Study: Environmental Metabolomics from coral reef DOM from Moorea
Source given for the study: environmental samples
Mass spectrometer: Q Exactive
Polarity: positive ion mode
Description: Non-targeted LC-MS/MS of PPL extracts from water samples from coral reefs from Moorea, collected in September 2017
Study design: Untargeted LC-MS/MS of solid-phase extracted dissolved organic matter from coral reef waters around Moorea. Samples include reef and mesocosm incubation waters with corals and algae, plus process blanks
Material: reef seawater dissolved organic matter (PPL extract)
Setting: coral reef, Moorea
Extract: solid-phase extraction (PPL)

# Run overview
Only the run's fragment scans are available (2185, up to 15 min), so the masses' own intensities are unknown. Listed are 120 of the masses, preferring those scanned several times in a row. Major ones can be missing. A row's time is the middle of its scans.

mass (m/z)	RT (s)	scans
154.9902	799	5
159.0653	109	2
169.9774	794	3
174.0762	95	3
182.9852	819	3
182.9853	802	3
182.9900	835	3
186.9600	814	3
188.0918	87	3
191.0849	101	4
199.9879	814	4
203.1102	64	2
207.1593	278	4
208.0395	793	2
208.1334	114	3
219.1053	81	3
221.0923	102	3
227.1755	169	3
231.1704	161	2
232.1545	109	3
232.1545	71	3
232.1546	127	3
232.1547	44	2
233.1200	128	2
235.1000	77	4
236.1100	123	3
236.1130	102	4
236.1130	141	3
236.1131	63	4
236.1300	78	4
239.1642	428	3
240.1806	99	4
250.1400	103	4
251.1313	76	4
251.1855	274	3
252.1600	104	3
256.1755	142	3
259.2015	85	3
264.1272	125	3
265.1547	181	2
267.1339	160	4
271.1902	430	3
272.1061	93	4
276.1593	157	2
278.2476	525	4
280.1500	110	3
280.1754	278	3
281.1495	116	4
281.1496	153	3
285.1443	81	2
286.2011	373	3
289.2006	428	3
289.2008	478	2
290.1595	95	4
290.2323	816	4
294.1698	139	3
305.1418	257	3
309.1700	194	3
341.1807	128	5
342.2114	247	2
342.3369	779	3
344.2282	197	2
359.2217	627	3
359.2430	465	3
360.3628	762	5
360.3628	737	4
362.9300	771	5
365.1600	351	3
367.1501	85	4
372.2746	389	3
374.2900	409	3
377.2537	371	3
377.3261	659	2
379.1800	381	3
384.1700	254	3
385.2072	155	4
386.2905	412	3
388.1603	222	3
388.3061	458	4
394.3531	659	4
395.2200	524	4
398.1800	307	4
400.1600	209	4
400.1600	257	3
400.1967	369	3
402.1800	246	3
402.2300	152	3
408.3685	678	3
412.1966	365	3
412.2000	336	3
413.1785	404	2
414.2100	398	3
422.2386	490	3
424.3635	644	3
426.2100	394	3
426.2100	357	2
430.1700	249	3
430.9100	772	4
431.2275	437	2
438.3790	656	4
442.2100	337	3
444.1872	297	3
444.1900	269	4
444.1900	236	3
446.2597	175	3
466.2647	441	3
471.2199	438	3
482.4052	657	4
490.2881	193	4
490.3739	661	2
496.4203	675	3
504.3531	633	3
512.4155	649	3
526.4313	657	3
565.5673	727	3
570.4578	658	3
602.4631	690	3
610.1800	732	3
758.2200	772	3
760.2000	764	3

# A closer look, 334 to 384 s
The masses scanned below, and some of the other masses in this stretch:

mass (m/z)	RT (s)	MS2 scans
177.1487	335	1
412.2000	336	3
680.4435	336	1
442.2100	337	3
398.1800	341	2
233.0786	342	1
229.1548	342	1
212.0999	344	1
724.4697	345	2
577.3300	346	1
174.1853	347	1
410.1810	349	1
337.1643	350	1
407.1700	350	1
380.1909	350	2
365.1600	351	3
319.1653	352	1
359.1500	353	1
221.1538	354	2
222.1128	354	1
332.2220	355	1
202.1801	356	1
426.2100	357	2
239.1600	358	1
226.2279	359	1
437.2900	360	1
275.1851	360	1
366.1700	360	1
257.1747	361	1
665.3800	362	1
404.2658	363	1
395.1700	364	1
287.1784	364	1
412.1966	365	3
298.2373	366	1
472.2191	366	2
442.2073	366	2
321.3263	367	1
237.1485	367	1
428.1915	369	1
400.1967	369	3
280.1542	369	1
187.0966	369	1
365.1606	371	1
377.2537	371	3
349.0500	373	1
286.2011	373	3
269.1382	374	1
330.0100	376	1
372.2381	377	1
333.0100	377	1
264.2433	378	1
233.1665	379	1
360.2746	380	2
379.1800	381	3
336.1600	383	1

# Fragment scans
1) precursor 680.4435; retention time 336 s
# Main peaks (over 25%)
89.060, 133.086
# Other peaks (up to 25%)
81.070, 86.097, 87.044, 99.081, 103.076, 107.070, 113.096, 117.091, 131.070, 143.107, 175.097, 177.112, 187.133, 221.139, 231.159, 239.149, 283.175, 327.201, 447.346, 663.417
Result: Likely formula C30H62O15 ([M+NH4]+, ion C30H66NO15+).
Peak formulas, by exact mass: 81.070 C6H9+ | 87.044 C4H7O2+ | 89.060 C4H9O2+ | 99.081 C6H11O+ | 113.096 C7H13O+ | 131.070 C6H11O3+ | 133.086 C6H13O3+ | 143.107 C8H15O2+ | 177.112 C8H17O4+ | 187.133 C10H19O3+ | 239.149 C10H23O6+ | 283.175 C12H27O7+ | 327.201 C14H31O8+ | 663.417 C30H63O15+ (loss of NH3)
Chance of each structure for C30H62O15 [M+NH4]+: 10% CCC(COCCOCCOCCOCCO)(COCCOCCOCCOCCO)COCCOCCOCCOCCO (in silico) | 4% OCCOCCOCCOCCOCCOCCOCCCCOCCOCCOCCOCCOCCOCCOCCO | 86% not listed

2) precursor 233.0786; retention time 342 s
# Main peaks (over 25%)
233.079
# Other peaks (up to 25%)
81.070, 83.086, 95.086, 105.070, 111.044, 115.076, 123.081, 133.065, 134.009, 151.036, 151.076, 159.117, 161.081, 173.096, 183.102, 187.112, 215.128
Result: Likely formula C11H14O4 ([M+Na]+, ion C11H14NaO4+).
Peak formulas, by exact mass: 95.086 C7H11+ (loss of C4H3NaO4) | 105.070 C8H9+ (loss of C3H5NaO4) | 123.081 C8H11O+ (loss of C3H3NaO3) | 133.065 C9H9O+ (loss of C2H5NaO3) | 151.036 C6H8NaO3+ (loss of C5H6O) | 151.076 C9H11O2+ (loss of C2H3NaO2) | 233.079 precursor
Chance of each structure for C11H14O4 [M+Na]+: 15% COc1ccc(CCC(=O)O)cc1OC | 85% not listed

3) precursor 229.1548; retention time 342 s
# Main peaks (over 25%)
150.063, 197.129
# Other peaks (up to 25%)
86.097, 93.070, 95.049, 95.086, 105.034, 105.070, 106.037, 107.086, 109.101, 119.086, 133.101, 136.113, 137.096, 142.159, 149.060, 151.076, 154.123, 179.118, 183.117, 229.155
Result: Likely formula C11H20N2O3 ([M+H]+, ion C11H21N2O3+).
Peak formulas, by exact mass: 95.086 C7H11+ (loss of C4H10N2O3) | 105.034 C7H5O+ | 109.101 C8H13+ (loss of C3H8N2O3) | 142.159 C9H20N+ (loss of C2HNO3) | 179.118 C10H15N2O+ | 197.129 C10H17N2O2+ (loss of CH4O) | 229.155 precursor
Chance of each structure for C11H20N2O3 [M+H]+: 27% Desthiobiotin methyl ester, COC(=O)CCCCCC1NC(=O)NC1C | 73% not listed

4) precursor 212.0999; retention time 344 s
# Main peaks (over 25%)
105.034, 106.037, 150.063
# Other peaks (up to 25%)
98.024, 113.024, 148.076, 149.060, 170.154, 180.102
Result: Best ion formula, uncertain: C11H15O4+. What was isolated is the M+1 isotope of that ion.

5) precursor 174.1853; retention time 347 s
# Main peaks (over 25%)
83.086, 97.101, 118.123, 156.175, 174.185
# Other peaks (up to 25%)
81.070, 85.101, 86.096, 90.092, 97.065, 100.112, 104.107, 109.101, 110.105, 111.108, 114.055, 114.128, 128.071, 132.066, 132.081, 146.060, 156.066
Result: Likely formula C10H23NO ([M+H]+, ion C10H24NO+).
Peak formulas, by exact mass: 83.086 C6H11+ | 97.101 C7H13+ | 114.128 C7H16N+ (loss of C3H8O) | 118.123 C6H16NO+ (loss of C4H8) | 156.175 C10H22N+ (loss of H2O) | 174.185 precursor

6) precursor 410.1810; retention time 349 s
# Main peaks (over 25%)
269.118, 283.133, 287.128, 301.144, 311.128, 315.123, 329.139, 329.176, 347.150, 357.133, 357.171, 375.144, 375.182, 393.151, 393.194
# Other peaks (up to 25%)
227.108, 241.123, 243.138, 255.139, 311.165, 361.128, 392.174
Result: Likely formula C20H24O8 ([M+NH4]+, ion C20H28NO8+).
Peak formulas, by exact mass: 227.108 C15H15O2+ (loss of C5H13NO6) | 241.123 C16H17O2+ (loss of C4H11NO6) | 243.138 C16H19O2+ (loss of C4H9NO6) | 255.139 C17H19O2+ (loss of C3H9NO6) | 269.118 C17H17O3+ | 283.133 C18H19O3+ | 287.128 C17H19O4+ (loss of C3H9NO4) | 301.144 C18H21O4+ (loss of C2H7NO4) | 311.128 C19H19O4+ | 315.123 C18H19O5+ | 329.139 C19H21O5+ | 347.150 C19H23O6+ (loss of CH5NO2) | 357.133 C20H21O6+ (loss of 2 H2O + NH3) | 361.128 C19H21O7+ | 375.144 C20H23O7+ (loss of H2O + NH3)

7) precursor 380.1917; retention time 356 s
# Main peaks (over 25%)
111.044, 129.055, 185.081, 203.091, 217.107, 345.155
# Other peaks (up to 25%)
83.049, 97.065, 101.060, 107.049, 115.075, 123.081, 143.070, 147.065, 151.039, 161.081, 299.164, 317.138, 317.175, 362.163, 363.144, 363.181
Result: Likely formula C16H26O9 ([M+NH4]+, ion C16H30NO9+). Class: Glycerolipids.
Peak formulas, by exact mass: 83.049 C5H7O+ | 97.065 C6H9O+ | 101.060 C5H9O2+ | 107.049 C7H7O+ | 111.044 C6H7O2+ | 115.075 C6H11O2+ | 129.055 C6H9O3+ | 143.070 C7H11O3+ | 147.065 C6H11O4+ | 151.039 C8H7O3+ | 161.081 C7H13O4+ | 185.081 C9H13O4+ (loss of C7H17NO5) | 203.091 C9H15O5+ (loss of C7H15NO4) | 217.107 C10H17O5+ (loss of C6H13NO4) | 345.155 C16H25O8+ (loss of H2O + NH3)

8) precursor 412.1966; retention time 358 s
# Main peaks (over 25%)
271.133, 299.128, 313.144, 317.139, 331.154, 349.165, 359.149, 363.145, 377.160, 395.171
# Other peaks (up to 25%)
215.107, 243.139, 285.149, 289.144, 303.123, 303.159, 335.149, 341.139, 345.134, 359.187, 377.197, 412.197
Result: Likely formula C20H26O8 ([M+NH4]+, ion C20H30NO8+).
Peak formulas, by exact mass: 215.107 C14H15O2+ (loss of C6H15NO6) | 271.133 C17H19O3+ | 285.149 C18H21O3+ | 289.144 C17H21O4+ (loss of C3H9NO4) | 299.128 C18H19O4+ | 303.123 C17H19O5+ | 303.159 C18H23O4+ (loss of C2H7NO4) | 313.144 C19H21O4+ | 317.139 C18H21O5+ | 331.154 C19H23O5+ | 335.149 C18H23O6+ (loss of C2H7NO2) | 341.139 C20H21O5+ | 345.134 C19H21O6+ | 349.165 C19H25O6+ (loss of CH5NO2) | 359.149 C20H23O6+ (loss of 2 H2O + NH3) | 363.145 C19H23O7+ | 377.160 C20H25O7+ (loss of H2O + NH3) | 395.171 C20H27O8+ (loss of NH3) | 412.197 precursor

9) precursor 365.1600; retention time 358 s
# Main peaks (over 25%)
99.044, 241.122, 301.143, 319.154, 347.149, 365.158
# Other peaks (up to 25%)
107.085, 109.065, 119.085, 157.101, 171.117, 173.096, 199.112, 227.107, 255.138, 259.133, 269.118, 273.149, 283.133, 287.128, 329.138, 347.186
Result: Likely formula C19H24O7 ([M+H]+, ion C19H25O7+).
Peak formulas, by exact mass: 99.044 C5H7O2+ | 107.085 C8H11+ | 109.065 C7H9O+ | 119.085 C9H11+ | 157.101 C12H13+ | 171.117 C13H15+ (loss of C6H10O7) | 173.096 C12H13O+ (loss of C7H12O6) | 199.112 C14H15O+ (loss of C5H10O6) | 227.107 C15H15O2+ (loss of C4H10O5) | 241.122 C16H17O2+ (loss of C3H8O5) | 255.138 C17H19O2+ (loss of C2H6O5) | 259.133 C16H19O3+ (loss of C3H6O4) | 269.118 C17H17O3+ | 273.149 C17H21O3+ (loss of C2H4O4) | 283.133 C18H19O3+ | 287.128 C17H19O4+ (loss of C2H6O3) | 301.143 C18H21O4+ (loss of CH2O2 + H2O) | 319.154 C18H23O5+ (loss of CH2O2) | 329.138 C19H21O5+ (loss of 2 H2O) | 347.149 C19H23O6+ (loss of H2O) | 365.158 precursor

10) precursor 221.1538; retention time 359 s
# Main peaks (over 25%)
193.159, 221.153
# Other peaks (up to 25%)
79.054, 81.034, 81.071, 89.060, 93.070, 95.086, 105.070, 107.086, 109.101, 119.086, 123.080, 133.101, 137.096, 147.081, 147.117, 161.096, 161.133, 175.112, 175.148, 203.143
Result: Ion formula C14H21O2+; adduct and structure open.
Peak formulas, by exact mass: 79.054 C6H7+ (loss of C8H14O2) | 81.034 C5H5O+ (loss of C9H16O) | 81.071 C6H9+ (loss of C8H12O2) | 93.070 C7H9+ (loss of C7H12O2) | 95.086 C7H11+ (loss of C7H10O2) | 105.070 C8H9+ (loss of C6H12O2) | 107.086 C8H11+ (loss of C6H10O2) | 109.101 C8H13+ (loss of C6H8O2) | 119.086 C9H11+ (loss of C5H10O2) | 123.080 C8H11O+ (loss of C6H10O) | 133.101 C10H13+ (loss of C4H8O2) | 137.096 C9H13O+ (loss of C5H8O) | 147.081 C10H11O+ (loss of C4H10O) | 147.117 C11H15+ (loss of C3H6O2) | 161.096 C11H13O+ (loss of C3H8O) | 161.133 C12H17+ (loss of C2H4O2) | 175.112 C12H15O+ (loss of C2H6O) | 175.148 C13H19+ (loss of CH2O2) | 193.159 C13H21O+ (loss of CO) | 203.143 C14H19O+ (loss of H2O) | 221.153 precursor

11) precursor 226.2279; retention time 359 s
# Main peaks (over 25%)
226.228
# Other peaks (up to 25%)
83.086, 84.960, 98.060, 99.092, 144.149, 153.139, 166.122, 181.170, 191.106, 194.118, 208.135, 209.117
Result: Mass differences fit C2H7N to 181.170. Candidate ion formulas, none certain: C13H28N3+, score 0.75. If right, neutral C13H27N3, [M+H]+. Assuming C13H28N3+: fragment formulas: 181.170 C11H21N2+, 153.139 C9H17N2+, 99.092 C5H11N2+.

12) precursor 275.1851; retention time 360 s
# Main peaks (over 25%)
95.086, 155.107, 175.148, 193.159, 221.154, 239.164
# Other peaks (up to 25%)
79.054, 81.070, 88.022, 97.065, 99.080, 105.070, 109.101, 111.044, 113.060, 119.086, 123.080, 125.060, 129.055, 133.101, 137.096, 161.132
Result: Likely formula C14H26O5 ([M+H]+, ion C14H27O5+).
Peak formulas, by exact mass: 79.054 C6H7+ | 81.070 C6H9+ (loss of C8H18O5) | 95.086 C7H11+ (loss of C7H16O5) | 97.065 C6H9O+ (loss of C8H18O4) | 99.080 C6H11O+ (loss of C8H16O4) | 105.070 C8H9+ | 109.101 C8H13+ (loss of C6H14O5) | 111.044 C6H7O2+ | 113.060 C6H9O2+ (loss of C8H18O3) | 119.086 C9H11+ | 123.080 C8H11O+ | 125.060 C7H9O2+ | 129.055 C6H9O3+ (loss of C8H18O2) | 133.101 C10H13+ | 137.096 C9H13O+ | 155.107 C9H15O2+ (loss of C5H12O3) | 161.132 C12H17+ | 175.148 C13H19+ | 193.159 C13H21O+ | 221.154 C14H21O2+ (loss of 3 H2O) | 239.164 C14H23O3+ (loss of 2 H2O)

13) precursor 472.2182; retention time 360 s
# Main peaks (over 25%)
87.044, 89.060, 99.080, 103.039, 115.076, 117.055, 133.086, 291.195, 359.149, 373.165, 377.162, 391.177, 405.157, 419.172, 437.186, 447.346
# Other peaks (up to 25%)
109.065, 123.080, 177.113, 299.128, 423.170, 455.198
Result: Likely formula C22H30O10 ([M+NH4]+, ion C22H34NO10+).
Peak formulas, by exact mass: 87.044 C4H7O2+ | 89.060 C4H9O2+ | 99.080 C6H11O+ | 103.039 C4H7O3+ | 109.065 C7H9O+ | 115.076 C6H11O2+ | 117.055 C5H9O3+ | 123.080 C8H11O+ | 133.086 C6H13O3+ | 177.113 C8H17O4+ | 291.195 C18H27O3+ (loss of C4H7NO7) | 359.149 C20H23O6+ | 373.165 C21H25O6+ | 419.172 C22H27O8+ (loss of 2 H2O + NH3)

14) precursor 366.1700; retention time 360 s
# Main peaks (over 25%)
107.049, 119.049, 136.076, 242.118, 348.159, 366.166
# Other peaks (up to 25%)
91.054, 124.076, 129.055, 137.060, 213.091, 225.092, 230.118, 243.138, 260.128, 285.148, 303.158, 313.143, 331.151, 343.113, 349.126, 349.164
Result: Ion formula C22H24NO4+; adduct and structure open.
Peak formulas, by exact mass: 91.054 C7H7+ | 107.049 C7H7O+ | 119.049 C8H7O+ | 124.076 C7H10NO+ | 136.076 C8H10NO+ | 137.060 C8H9O2+ | 225.092 C15H13O2+ (loss of C7H11NO2) | 230.118 C14H16NO2+ (loss of C8H8O2) | 242.118 C15H16NO2+ (loss of C7H8O2) | 260.128 C15H18NO3+ (loss of C7H6O) | 285.148 C18H21O3+ (loss of C4H3NO) | 313.143 C19H21O4+ (loss of C3H3N) | 348.159 C22H22NO3+ (loss of H2O) | 366.166 precursor

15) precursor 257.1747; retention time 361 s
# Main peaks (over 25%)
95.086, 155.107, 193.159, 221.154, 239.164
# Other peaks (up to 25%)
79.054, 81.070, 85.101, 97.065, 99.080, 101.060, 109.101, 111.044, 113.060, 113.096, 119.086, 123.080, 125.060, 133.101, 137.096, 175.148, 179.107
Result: Elutes with scan 12, and the two masses fit one molecule, C14H26O5, as [M+H]+ there and [M+H-H2O]+ here. The ion is then C14H25O4+.
Peak formulas, by exact mass: 79.054 C6H7+ (loss of C8H18O4) | 81.070 C6H9+ (loss of C8H16O4) | 85.101 C6H13+ (loss of C8H12O4) | 95.086 C7H11+ (loss of C7H14O4) | 97.065 C6H9O+ (loss of C8H16O3) | 99.080 C6H11O+ (loss of C8H14O3) | 101.060 C5H9O2+ (loss of C9H16O2) | 109.101 C8H13+ (loss of C6H12O4) | 111.044 C6H7O2+ (loss of C8H18O2) | 113.060 C6H9O2+ (loss of C8H16O2) | 113.096 C7H13O+ (loss of C7H12O3) | 119.086 C9H11+ | 123.080 C8H11O+ (loss of C6H14O3) | 125.060 C7H9O2+ (loss of C7H16O2) | 133.101 C10H13+ | 137.096 C9H13O+ (loss of C5H12O3) | 155.107 C9H15O2+ (loss of C5H10O2) | 175.148 C13H19+ | 179.107 C11H15O2+ | 193.159 C13H21O+ (loss of CH2O2 + H2O) | 221.154 C14H21O2+ (loss of 2 H2O) | 239.164 C14H23O3+ (loss of H2O)

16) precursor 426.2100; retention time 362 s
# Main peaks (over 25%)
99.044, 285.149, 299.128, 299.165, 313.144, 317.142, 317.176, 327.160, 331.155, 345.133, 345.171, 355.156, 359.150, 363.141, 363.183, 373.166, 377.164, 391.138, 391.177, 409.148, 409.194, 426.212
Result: Likely formula C21H28O8 ([M+NH4]+, ion C21H32NO8+).
Peak formulas, by exact mass: 99.044 C5H7O2+ | 285.149 C18H21O3+ | 299.128 C18H19O4+ | 299.165 C19H23O3+ | 313.144 C19H21O4+ | 317.176 C19H25O4+ (loss of C2H7NO4) | 327.160 C20H23O4+ | 331.155 C19H23O5+ | 345.133 C19H21O6+ | 345.171 C20H25O5+ | 359.150 C20H23O6+ | 373.166 C21H25O6+ (loss of 2 H2O + NH3) | 391.177 C21H27O7+ (loss of H2O + NH3) | 426.212 precursor

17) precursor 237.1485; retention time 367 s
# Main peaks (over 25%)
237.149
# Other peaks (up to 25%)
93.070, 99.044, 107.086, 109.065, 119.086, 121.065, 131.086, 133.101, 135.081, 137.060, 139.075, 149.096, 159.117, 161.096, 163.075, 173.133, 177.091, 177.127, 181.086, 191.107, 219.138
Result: Likely formula C14H20O3 ([M+H]+, ion C14H21O3+).
Peak formulas, by exact mass: 93.070 C7H9+ (loss of C7H12O3) | 99.044 C5H7O2+ (loss of C9H14O) | 107.086 C8H11+ (loss of C6H10O3) | 109.065 C7H9O+ (loss of C7H12O2) | 119.086 C9H11+ (loss of C5H10O3) | 121.065 C8H9O+ (loss of C6H12O2) | 131.086 C10H11+ (loss of C4H10O3) | 133.101 C10H13+ (loss of C4H8O3) | 135.081 C9H11O+ (loss of C5H10O2) | 137.060 C8H9O2+ (loss of C6H12O) | 139.075 C8H11O2+ (loss of C6H10O) | 149.096 C10H13O+ (loss of C4H8O2) | 159.117 C12H15+ (loss of C2H6O3) | 161.096 C11H13O+ (loss of C3H8O2) | 163.075 C10H11O2+ (loss of C4H10O) | 173.133 C13H17+ (loss of CH2O2 + H2O) | 177.091 C11H13O2+ (loss of C3H8O) | 177.127 C12H17O+ (loss of C2H4O2) | 181.086 C10H13O3+ (loss of C4H8) | 191.107 C12H15O2+ (loss of C2H6O) | 219.138 C14H19O2+ (loss of H2O) | 237.149 precursor

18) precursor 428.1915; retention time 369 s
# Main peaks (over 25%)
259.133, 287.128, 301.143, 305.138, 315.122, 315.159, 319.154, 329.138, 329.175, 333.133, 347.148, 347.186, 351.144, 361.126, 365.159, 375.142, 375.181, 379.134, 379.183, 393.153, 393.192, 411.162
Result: Likely formula C20H26O9 ([M+NH4]+, ion C20H30NO9+).
Peak formulas, by exact mass: 259.133 C16H19O3+ (loss of C4H11NO6) | 287.128 C17H19O4+ | 301.143 C18H21O4+ | 305.138 C17H21O5+ (loss of C3H9NO4) | 315.122 C18H19O5+ | 315.159 C19H23O4+ | 319.154 C18H23O5+ (loss of C2H7NO4) | 329.138 C19H21O5+ | 333.133 C18H21O6+ | 347.148 C19H23O6+ | 351.144 C18H23O7+ (loss of C2H7NO2) | 365.159 C19H25O7+ (loss of CH5NO2) | 393.153 C20H25O8+ (loss of H2O + NH3)

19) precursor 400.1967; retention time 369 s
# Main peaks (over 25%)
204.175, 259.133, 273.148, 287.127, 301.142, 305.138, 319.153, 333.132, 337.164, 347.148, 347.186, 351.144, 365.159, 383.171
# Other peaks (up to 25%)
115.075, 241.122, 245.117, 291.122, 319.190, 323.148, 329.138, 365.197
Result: Ion formula C19H30NO8+; adduct and structure open.
Peak formulas, by exact mass: 115.075 C6H11O2+ | 204.175 C14H22N+ (loss of C5H8O8) | 241.122 C16H17O2+ | 259.133 C16H19O3+ | 273.148 C17H21O3+ | 287.127 C17H19O4+ | 291.122 C16H19O5+ | 301.142 C18H21O4+ | 305.138 C17H21O5+ | 319.153 C18H23O5+ | 323.148 C17H23O6+ (loss of C2H7NO2) | 329.138 C19H21O5+ | 333.132 C18H21O6+ | 337.164 C18H25O6+ (loss of CH5NO2) | 347.148 C19H23O6+ (loss of 2 H2O + NH3) | 351.144 C18H23O7+ | 365.159 C19H25O7+ (loss of H2O + NH3) | 383.171 C19H27O8+ (loss of NH3)

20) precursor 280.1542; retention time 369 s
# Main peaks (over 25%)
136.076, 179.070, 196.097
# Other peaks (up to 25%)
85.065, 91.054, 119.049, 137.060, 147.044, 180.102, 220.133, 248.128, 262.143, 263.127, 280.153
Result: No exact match. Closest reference: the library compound, CCCCC(=O)NC(Cc1ccc(O)cc1)C(=O)O ([M+H]+ 266.1387), shifted by +14.0157 (+CH2). Likely C15H21NO4, observed as [M+H]+. Likely change: one more CH2 (methylated form or homolog).
Peak formulas, by exact mass: 85.065 C5H9O+ (loss of C10H13NO3) | 91.054 C7H7+ (loss of C8H15NO4) | 119.049 C8H7O+ (loss of C7H15NO3) | 136.076 C8H10NO+ (loss of C7H12O3) | 137.060 C8H9O2+ (loss of C7H13NO2) | 147.044 C9H7O2+ (loss of C6H15NO2) | 179.070 C10H11O3+ (loss of C5H11NO) | 196.097 C10H14NO3+ (loss of C5H8O) | 220.133 C13H18NO2+ (loss of C2H4O2) | 280.153 precursor

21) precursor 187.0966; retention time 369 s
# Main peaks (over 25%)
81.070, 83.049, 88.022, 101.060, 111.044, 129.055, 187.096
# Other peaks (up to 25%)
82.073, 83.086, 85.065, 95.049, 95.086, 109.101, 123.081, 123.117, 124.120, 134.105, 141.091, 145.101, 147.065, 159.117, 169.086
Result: Ion formula C9H15O4+; adduct and structure open.
Peak formulas, by exact mass: 81.070 C6H9+ (loss of C3H6O4) | 83.049 C5H7O+ (loss of C4H8O3) | 83.086 C6H11+ (loss of C3H4O4) | 85.065 C5H9O+ (loss of C4H6O3) | 95.049 C6H7O+ (loss of C3H8O3) | 95.086 C7H11+ (loss of C2H4O4) | 101.060 C5H9O2+ (loss of C4H6O2) | 109.101 C8H13+ (loss of CH2O4) | 111.044 C6H7O2+ (loss of C3H8O2) | 123.081 C8H11O+ (loss of CH2O2 + H2O) | 129.055 C6H9O3+ (loss of C3H6O) | 141.091 C8H13O2+ (loss of CH2O2) | 147.065 C6H11O4+ (loss of C3H4) | 169.086 C9H13O3+ (loss of H2O) | 187.096 precursor

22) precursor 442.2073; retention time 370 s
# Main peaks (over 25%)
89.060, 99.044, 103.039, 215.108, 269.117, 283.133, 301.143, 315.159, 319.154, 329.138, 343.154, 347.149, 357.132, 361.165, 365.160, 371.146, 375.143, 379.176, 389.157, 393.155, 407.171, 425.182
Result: Likely formula C21H28O9 ([M+NH4]+, ion C21H32NO9+).
Peak formulas, by exact mass: 89.060 C4H9O2+ | 99.044 C5H7O2+ | 103.039 C4H7O3+ | 215.108 C14H15O2+ | 283.133 C18H19O3+ | 301.143 C18H21O4+ | 315.159 C19H23O4+ | 319.154 C18H23O5+ (loss of C3H9NO4) | 329.138 C19H21O5+ | 343.154 C20H23O5+ | 347.149 C19H23O6+ | 357.132 C20H21O6+ | 361.165 C20H25O6+ | 365.160 C19H25O7+ (loss of C2H7NO2) | 375.143 C20H23O7+ | 379.176 C20H27O7+ (loss of CH5NO2) | 393.155 C20H25O8+ | 407.171 C21H27O8+ (loss of H2O + NH3) | 425.182 C21H29O9+ (loss of NH3)

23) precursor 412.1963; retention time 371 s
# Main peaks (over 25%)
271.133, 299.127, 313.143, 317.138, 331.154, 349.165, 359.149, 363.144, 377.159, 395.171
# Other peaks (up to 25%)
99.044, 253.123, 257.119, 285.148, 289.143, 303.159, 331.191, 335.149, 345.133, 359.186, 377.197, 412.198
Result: Likely formula C20H26O8 ([M+NH4]+, ion C20H30NO8+).
Peak formulas, by exact mass: 99.044 C5H7O2+ | 253.123 C17H17O2+ | 271.133 C17H19O3+ | 285.148 C18H21O3+ | 289.143 C17H21O4+ (loss of C3H9NO4) | 299.127 C18H19O4+ | 303.159 C18H23O4+ (loss of C2H7NO4) | 313.143 C19H21O4+ | 317.138 C18H21O5+ | 331.154 C19H23O5+ | 335.149 C18H23O6+ (loss of C2H7NO2) | 345.133 C19H21O6+ | 349.165 C19H25O6+ (loss of CH5NO2) | 359.149 C20H23O6+ (loss of 2 H2O + NH3) | 363.144 C19H23O7+ | 377.159 C20H25O7+ (loss of H2O + NH3) | 395.171 C20H27O8+ (loss of NH3) | 412.198 precursor

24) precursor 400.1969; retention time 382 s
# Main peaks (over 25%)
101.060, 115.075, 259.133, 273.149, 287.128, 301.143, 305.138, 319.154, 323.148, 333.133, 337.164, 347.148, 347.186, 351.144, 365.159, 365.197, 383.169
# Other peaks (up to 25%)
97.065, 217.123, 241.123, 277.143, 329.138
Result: Likely formula C19H26O8 ([M+NH4]+, ion C19H30NO8+).
Peak formulas, by exact mass: 97.065 C6H9O+ | 101.060 C5H9O2+ | 115.075 C6H11O2+ | 217.123 C14H17O2+ (loss of C5H13NO6) | 241.123 C16H17O2+ | 259.133 C16H19O3+ | 273.149 C17H21O3+ | 277.143 C16H21O4+ (loss of C3H9NO4) | 287.128 C17H19O4+ | 301.143 C18H21O4+ | 305.138 C17H21O5+ | 319.154 C18H23O5+ | 323.148 C17H23O6+ (loss of C2H7NO2) | 329.138 C19H21O5+ | 333.133 C18H21O6+ | 337.164 C18H25O6+ (loss of CH5NO2) | 347.148 C19H23O6+ (loss of 2 H2O + NH3) | 351.144 C18H23O7+ | 365.159 C19H25O7+ (loss of H2O + NH3) | 383.169 C19H27O8+ (loss of NH3)

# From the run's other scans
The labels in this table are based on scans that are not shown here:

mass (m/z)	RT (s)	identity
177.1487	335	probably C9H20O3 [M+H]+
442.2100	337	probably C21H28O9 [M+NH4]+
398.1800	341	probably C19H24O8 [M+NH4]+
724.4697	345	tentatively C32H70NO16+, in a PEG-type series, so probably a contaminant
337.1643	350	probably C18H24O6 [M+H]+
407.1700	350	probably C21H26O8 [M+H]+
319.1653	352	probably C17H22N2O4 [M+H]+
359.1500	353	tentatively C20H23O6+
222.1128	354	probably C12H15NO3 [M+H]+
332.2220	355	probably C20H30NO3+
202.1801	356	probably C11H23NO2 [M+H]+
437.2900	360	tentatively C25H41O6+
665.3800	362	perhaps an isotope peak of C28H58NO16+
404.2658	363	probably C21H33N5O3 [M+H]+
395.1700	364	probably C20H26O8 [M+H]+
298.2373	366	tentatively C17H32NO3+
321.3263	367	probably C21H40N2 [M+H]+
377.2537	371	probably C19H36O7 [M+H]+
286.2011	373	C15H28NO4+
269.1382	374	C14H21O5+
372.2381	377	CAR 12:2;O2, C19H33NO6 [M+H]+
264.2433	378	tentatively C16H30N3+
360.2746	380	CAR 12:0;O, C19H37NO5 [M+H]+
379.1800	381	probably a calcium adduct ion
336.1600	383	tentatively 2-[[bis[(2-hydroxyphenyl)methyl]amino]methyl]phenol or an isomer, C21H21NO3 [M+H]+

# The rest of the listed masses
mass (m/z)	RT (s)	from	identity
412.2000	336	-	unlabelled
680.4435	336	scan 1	probably C30H62O15 [M+NH4]+, in a PEG-type series, so probably a contaminant
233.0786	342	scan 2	probably C11H14O4 [M+Na]+
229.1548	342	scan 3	probably C11H20N2O3 [M+H]+
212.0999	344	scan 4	perhaps an isotope peak of C11H15O4+
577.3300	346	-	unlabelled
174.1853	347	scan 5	probably C10H23NO [M+H]+
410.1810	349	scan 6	probably C20H24O8 [M+NH4]+
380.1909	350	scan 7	probably C16H26O9 [M+NH4]+
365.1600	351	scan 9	probably C19H24O7 [M+H]+
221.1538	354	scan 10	C14H21O2+
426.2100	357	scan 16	probably C21H28O8 [M+NH4]+
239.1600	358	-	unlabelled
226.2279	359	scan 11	unlabelled
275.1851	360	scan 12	probably C14H26O5 [M+H]+
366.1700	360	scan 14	C22H24NO4+
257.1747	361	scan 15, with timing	probably [M+H-H2O]+ of the molecule that gives 275.1851 (C14H26O5)
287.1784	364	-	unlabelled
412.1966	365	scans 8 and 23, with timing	probably [M+NH4]+ of the molecule that gives 395.1700 (C20H26O8)
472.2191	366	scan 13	probably C22H30O10 [M+NH4]+
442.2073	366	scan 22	probably C21H28O9 [M+NH4]+
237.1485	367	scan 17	probably C14H20O3 [M+H]+
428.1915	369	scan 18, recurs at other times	probably C20H26O9 [M+NH4]+ (perhaps background, or a peak's tail)
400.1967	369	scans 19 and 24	probably C19H26O8 [M+NH4]+
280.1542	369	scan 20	probably C15H21NO4 [M+H]+
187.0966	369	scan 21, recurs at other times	C9H15O4+ (perhaps background, or a peak's tail)
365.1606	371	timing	probably [M+H-H2O]+ of the molecule that gives 400.1967 (C19H26O8)
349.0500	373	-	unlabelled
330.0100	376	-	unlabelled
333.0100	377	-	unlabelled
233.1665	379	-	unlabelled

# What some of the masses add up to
- At 360 s, 2 masses probably come from one molecule, C14H26O5: 275.1851 [M+H]+ and 257.1747 [M+H-H2O]+.
- At 364 s, 2 masses probably come from one molecule, C20H26O8: 395.1700 [M+H]+ and 412.1966 [M+NH4]+.
- At 369 s, 2 masses probably come from one molecule, C19H26O8: 400.1967 [M+NH4]+ and 365.1606 [M+H-H2O]+.